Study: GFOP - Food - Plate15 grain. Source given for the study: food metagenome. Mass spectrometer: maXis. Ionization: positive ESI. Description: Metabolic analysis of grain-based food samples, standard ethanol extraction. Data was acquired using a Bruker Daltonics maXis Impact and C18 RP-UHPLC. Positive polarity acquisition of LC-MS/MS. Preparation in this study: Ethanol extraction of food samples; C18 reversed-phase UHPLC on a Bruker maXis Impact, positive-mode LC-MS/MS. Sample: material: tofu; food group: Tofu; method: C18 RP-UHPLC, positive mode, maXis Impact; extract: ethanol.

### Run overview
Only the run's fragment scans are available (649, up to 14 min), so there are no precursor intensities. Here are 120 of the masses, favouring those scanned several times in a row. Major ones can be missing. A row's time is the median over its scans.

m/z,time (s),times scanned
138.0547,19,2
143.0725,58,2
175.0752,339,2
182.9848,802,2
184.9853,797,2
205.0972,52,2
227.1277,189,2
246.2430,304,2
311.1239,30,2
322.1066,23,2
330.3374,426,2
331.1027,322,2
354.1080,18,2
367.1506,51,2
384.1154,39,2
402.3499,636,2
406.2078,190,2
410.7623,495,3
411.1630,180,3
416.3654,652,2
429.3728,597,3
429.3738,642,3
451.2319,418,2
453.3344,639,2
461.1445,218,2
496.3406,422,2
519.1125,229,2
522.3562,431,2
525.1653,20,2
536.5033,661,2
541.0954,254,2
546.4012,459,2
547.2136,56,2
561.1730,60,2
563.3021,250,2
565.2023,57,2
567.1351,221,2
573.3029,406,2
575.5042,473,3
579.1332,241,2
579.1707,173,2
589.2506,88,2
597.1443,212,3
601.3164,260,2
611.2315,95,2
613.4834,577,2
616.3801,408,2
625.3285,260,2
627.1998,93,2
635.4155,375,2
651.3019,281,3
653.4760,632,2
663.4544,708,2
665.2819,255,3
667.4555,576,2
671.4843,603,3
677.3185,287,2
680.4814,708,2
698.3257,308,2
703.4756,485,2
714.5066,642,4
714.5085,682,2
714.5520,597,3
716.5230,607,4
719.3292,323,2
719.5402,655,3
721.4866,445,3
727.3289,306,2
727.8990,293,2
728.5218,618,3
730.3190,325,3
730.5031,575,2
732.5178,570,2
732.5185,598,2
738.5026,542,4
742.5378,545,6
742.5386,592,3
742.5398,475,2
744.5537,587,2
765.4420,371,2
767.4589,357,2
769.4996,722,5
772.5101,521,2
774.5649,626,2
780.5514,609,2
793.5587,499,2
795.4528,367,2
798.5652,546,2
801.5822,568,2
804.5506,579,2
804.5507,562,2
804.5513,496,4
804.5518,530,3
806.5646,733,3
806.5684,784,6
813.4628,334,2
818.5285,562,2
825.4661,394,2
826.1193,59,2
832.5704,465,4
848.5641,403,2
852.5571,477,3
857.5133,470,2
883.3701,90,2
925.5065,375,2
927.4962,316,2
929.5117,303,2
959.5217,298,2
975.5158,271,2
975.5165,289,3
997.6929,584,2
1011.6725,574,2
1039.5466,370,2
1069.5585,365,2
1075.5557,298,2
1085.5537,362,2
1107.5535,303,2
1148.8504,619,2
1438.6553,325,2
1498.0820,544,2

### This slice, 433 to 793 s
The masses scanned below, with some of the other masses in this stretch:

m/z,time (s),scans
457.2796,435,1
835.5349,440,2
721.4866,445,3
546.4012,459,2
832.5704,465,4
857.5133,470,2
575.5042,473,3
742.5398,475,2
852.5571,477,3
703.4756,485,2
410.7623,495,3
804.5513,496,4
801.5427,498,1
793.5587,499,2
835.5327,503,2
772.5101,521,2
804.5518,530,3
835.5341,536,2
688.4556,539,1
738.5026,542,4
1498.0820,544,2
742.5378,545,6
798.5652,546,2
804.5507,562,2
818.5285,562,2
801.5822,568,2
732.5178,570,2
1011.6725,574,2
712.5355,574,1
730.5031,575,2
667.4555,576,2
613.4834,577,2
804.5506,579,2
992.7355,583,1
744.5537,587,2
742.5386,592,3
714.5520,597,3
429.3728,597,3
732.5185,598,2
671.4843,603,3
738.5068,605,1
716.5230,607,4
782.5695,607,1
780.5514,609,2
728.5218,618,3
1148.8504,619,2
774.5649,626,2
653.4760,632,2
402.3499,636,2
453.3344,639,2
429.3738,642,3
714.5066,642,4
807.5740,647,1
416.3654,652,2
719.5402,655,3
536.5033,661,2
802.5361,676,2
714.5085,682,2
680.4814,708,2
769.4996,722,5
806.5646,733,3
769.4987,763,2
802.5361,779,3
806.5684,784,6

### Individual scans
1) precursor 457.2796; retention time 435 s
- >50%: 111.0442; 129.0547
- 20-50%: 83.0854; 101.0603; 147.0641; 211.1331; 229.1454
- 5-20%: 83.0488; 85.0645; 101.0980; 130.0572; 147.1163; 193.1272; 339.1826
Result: Tentative composition C24H41O8+. Confidence 0.82.
Chance of each structure for C24H40O8 [M+H]+: 0.20 O=C1CCCCC(=O)OCCCCCCOC(=O)CCCCC(=O)OCCCCCCO1 (in silico); 0.80 something else

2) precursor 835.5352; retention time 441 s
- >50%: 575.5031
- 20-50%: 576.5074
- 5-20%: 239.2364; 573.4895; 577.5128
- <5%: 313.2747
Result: A weak lead: PI 34:2, C43H79O13P, [M+H]+. Confidence 0.64.

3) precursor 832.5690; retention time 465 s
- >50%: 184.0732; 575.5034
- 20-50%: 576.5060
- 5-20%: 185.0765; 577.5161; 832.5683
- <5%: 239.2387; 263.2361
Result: Tentative composition C44H83NO11P+. Confidence 0.60.

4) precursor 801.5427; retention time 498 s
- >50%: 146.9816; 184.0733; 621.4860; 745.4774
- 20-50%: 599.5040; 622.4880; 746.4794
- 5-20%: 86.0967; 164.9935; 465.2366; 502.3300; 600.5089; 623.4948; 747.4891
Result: Mass differences fit C4H8 to 745.4774. By mass alone: 86.0967 C5H12N+.

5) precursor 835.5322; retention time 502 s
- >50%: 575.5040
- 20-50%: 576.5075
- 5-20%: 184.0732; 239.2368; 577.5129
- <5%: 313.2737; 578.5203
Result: A weak lead: PI 34:2, C43H79O13P, [M+H]+. Confidence 0.64.

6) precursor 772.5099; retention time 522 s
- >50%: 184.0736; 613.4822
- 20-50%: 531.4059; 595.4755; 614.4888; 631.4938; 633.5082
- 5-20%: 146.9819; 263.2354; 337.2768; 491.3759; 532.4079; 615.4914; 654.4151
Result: Tentative composition C41H75NO10P+. Confidence 0.60.

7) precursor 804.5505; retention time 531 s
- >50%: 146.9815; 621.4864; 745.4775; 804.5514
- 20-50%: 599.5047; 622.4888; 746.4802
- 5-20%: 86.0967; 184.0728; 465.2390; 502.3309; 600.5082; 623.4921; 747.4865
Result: A weak lead: PC 36:4, C44H80NO8P, [M+Na]+. Confidence 0.60.

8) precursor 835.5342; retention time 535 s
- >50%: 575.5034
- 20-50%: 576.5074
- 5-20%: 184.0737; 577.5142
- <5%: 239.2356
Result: A weak lead: PI 34:2, C43H79O13P, [M+H]+. Confidence 0.64.

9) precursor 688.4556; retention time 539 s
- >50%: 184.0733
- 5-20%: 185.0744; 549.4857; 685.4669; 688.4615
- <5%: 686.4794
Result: A weak lead: PS 30:1, C36H68NO10P, [M+H-H2O]+. Confidence 0.68.

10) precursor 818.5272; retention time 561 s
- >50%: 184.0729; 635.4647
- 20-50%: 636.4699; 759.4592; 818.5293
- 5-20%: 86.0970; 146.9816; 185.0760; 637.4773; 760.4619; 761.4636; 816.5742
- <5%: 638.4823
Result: Tentative composition C44H78NNaO9P+. Confidence 0.83.

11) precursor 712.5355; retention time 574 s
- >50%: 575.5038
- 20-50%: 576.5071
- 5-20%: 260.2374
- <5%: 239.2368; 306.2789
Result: A weak lead: HexCer 34:3;O3, C40H73NO9, [M+H]+. Confidence 0.69.

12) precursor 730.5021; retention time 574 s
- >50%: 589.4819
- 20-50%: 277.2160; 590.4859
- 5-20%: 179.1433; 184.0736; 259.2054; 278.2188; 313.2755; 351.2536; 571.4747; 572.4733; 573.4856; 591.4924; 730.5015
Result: Tentative composition C39H73NO9P+. Confidence 0.86. Class: Glycerophospholipids.

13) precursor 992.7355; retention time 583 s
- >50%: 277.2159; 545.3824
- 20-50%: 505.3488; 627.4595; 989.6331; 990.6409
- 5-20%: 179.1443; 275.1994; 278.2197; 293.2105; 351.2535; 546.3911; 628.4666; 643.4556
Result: Unknown.

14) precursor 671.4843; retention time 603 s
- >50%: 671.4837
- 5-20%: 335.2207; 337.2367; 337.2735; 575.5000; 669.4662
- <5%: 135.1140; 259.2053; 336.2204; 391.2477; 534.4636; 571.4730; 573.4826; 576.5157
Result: Tentative composition C39H68NaO7+. This spectrum alone may not be enough to confirm it. Confidence 0.54.

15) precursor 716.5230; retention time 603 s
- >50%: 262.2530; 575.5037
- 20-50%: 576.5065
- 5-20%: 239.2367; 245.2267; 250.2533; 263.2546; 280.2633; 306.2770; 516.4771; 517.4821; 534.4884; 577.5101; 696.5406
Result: PE 34:2, C39H74NO8P, [M+H]+; phosphatidylethanolamine by its class-specific fragments.

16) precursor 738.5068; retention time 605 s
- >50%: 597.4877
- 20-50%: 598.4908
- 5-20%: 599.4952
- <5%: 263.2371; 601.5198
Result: Appears at about the same time as scan 15, and together they fit one molecule, C39H74NO8P, as [M+H]+ there and [M+Na]+ here. Likely the lipid PE 34:2 (C39H74NO8P, [M+Na]+). Another ion of the same compound would help confirm this. Confidence 0.79.

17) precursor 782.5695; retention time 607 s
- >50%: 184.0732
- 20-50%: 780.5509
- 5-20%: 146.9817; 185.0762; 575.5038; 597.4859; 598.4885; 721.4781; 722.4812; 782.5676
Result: Tentative composition C44H81NO8P+. Confidence 0.70. Class: Glycerophospholipids.

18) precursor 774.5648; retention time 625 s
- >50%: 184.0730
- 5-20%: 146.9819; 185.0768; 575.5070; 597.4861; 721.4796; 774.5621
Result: Ion C42H81NO9P+, likely [M+H]+ of C42H80NO9P; structure open. Confidence 0.88. Class: Glycerophospholipids.

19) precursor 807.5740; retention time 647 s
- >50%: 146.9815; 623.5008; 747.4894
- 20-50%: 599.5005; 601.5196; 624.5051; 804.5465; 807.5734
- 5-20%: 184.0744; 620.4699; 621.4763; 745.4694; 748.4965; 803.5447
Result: Tentative composition C48H80NaO8+. This spectrum alone may not be enough to confirm it.

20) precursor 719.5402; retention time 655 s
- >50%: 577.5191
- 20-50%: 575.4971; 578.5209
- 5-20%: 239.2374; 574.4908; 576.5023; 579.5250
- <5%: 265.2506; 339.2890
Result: Tentative composition C39H77NO8P+. Confidence 0.84. Class: Glycerophospholipids. What was isolated is the M+1 isotope of that ion.

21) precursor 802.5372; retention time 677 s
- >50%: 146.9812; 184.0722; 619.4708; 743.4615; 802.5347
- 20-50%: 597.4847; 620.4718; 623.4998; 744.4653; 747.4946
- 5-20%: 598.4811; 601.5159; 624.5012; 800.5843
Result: Ion C44H78NNaO8P+, likely [M+Na]+ of C44H78NO8P; structure open. Confidence 0.88. Class: Glycerophospholipids.

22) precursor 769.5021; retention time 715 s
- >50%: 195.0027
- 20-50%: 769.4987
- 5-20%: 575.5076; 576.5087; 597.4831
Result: Ion C40H75NaO10P+, likely [M+Na]+ of C40H75O10P; structure open. Confidence 0.85. Class: Glycerophospholipids.

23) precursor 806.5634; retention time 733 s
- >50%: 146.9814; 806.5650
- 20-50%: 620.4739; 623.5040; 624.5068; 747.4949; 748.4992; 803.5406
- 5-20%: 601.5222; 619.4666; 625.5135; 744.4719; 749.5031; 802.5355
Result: Tentative composition C44H82NNaO8P+. Confidence 0.71. Class: Glycerophospholipids. A better scan would help confirm this.

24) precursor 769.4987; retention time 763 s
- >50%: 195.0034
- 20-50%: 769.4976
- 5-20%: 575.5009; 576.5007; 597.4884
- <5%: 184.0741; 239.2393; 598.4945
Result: Tentative composition C40H75NaO10P+.

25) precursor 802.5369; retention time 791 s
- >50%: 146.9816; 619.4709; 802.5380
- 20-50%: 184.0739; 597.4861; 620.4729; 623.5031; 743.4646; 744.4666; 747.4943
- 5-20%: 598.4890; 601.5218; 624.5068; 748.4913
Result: Likely the lipid PC 36:5 (C44H78NO8P, [M+Na]+). A better scan would help confirm this. Confidence 0.86.

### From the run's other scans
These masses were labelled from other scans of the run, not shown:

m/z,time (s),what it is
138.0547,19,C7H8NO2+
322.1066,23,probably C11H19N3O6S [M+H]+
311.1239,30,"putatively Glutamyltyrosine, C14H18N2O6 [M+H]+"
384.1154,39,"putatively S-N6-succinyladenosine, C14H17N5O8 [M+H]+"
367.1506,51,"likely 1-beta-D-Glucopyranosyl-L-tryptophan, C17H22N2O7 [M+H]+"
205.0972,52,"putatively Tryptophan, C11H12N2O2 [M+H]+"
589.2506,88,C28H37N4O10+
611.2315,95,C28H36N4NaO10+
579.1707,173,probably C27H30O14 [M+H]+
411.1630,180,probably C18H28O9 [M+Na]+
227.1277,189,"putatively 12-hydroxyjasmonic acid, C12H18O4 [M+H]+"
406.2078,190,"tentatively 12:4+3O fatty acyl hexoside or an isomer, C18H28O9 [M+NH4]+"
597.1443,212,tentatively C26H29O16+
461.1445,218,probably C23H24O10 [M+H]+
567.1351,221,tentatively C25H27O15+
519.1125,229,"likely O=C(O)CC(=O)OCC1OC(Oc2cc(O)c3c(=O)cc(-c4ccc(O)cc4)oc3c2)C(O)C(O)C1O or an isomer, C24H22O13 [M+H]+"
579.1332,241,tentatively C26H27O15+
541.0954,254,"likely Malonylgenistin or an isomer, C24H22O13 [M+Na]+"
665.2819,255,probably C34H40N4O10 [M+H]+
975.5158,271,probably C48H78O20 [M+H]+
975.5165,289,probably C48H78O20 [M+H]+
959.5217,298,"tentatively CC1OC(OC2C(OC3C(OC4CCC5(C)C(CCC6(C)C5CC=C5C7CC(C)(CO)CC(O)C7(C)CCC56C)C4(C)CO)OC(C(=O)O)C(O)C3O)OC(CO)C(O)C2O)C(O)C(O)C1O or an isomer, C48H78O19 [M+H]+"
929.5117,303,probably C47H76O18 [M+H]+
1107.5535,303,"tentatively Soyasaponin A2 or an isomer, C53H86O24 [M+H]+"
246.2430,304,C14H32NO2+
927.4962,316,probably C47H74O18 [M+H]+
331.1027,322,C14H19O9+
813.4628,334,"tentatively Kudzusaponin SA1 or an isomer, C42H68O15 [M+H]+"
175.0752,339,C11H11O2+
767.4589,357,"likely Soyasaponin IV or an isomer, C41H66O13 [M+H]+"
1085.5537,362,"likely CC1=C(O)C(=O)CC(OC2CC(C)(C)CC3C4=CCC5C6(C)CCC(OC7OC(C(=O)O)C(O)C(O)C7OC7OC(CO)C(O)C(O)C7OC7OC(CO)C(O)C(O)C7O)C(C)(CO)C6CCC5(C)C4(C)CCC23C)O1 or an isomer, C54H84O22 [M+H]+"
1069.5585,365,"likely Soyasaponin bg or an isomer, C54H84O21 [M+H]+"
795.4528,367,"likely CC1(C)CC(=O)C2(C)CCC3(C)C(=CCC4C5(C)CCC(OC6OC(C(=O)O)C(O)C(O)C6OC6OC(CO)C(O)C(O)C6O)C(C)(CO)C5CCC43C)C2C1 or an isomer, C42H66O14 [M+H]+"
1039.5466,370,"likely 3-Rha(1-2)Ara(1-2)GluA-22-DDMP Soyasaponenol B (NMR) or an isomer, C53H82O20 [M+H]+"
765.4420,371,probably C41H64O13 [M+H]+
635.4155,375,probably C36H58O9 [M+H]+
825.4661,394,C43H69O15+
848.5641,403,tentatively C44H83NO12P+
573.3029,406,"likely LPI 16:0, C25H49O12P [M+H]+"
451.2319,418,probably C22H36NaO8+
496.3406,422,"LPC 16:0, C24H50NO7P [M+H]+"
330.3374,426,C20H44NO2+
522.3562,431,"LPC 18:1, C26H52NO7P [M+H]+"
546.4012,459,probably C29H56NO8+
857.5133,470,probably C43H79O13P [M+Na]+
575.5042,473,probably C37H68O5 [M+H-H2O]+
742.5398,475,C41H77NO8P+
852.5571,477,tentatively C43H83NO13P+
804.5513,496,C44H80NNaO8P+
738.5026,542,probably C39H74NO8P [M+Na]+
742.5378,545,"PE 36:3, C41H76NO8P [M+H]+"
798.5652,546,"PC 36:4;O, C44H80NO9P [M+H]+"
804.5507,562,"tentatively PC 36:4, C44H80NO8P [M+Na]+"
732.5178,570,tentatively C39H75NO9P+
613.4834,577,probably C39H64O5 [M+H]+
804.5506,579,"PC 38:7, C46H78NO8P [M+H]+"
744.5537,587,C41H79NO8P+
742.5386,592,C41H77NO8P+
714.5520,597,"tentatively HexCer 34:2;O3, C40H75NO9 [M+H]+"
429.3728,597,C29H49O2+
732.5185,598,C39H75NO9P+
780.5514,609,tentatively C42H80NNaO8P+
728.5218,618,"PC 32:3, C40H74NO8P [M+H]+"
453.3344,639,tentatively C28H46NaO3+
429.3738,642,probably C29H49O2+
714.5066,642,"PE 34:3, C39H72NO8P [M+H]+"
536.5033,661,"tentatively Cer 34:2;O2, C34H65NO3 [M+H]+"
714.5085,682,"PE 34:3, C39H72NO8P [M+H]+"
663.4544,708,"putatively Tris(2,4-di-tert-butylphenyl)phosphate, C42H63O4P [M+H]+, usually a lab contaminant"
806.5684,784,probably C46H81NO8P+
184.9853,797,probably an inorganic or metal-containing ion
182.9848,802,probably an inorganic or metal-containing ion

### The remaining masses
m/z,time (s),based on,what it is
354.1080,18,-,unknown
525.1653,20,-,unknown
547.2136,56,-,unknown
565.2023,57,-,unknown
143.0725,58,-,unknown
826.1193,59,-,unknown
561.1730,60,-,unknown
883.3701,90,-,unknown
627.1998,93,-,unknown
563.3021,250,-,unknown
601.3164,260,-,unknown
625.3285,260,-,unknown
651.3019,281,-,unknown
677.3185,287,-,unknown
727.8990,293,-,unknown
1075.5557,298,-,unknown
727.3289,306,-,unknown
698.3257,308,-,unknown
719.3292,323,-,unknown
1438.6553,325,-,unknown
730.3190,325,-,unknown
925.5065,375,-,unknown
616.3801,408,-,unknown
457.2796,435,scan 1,tentatively C24H41O8+
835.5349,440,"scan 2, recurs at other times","tentatively PI 34:2, C43H79O13P [M+H]+ (perhaps background, or a peak's tail)"
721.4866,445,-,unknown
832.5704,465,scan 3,tentatively C44H83NO11P+
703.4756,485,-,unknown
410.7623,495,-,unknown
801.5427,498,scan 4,unknown
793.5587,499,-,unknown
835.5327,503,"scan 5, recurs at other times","tentatively PI 34:2, C43H79O13P [M+H]+ (perhaps background, or a peak's tail)"
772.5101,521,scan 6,tentatively C41H75NO10P+
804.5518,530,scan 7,"tentatively PC 36:4, C44H80NO8P [M+Na]+"
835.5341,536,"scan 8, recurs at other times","tentatively PI 34:2, C43H79O13P [M+H]+ (perhaps background, or a peak's tail)"
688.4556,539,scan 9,"tentatively PS 30:1, C36H68NO10P [M+H-H2O]+"
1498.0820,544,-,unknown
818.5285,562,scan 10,tentatively C44H78NNaO9P+
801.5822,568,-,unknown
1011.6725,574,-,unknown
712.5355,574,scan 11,"tentatively HexCer 34:3;O3, C40H73NO9 [M+H]+"
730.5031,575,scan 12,tentatively C39H73NO9P+
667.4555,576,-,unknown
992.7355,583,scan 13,unknown
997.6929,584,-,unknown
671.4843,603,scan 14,tentatively C39H68NaO7+
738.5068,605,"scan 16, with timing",probably [M+Na]+ of the molecule that gives 716.5230 (PE 34:2)
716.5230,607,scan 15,"PE 34:2, C39H74NO8P [M+H]+"
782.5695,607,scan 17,tentatively C44H81NO8P+
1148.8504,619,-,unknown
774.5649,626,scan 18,probably C42H80NO9P [M+H]+
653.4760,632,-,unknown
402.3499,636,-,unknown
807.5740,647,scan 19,tentatively C48H80NaO8+
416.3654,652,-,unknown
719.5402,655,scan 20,perhaps an isotope peak of C39H77NO8P+
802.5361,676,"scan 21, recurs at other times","probably C44H78NO8P [M+Na]+ (perhaps background, or a peak's tail)"
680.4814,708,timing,"probably [M+NH4]+ of the molecule that gives 663.4544 (putatively Tris(2,4-di-tert-butylphenyl)phosphate), usually a lab contaminant"
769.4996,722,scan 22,probably C40H75O10P [M+Na]+
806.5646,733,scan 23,tentatively C44H82NNaO8P+
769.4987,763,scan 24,tentatively C40H75NaO10P+
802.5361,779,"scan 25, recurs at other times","likely PC 36:5, C44H78NO8P [M+Na]+ (perhaps background, or a peak's tail)"

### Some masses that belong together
- At 607 s, 2 masses probably come from one molecule, PE 34:2 (C39H74NO8P): 716.5230 [M+H]+ and 738.5068 [M+Na]+.
- At 708 s, 2 masses probably come from one molecule, putatively Tris(2,4-di-tert-butylphenyl)phosphate (C42H63O4P), usually a lab contaminant: 663.4544 [M+H]+ and 680.4814 [M+NH4]+.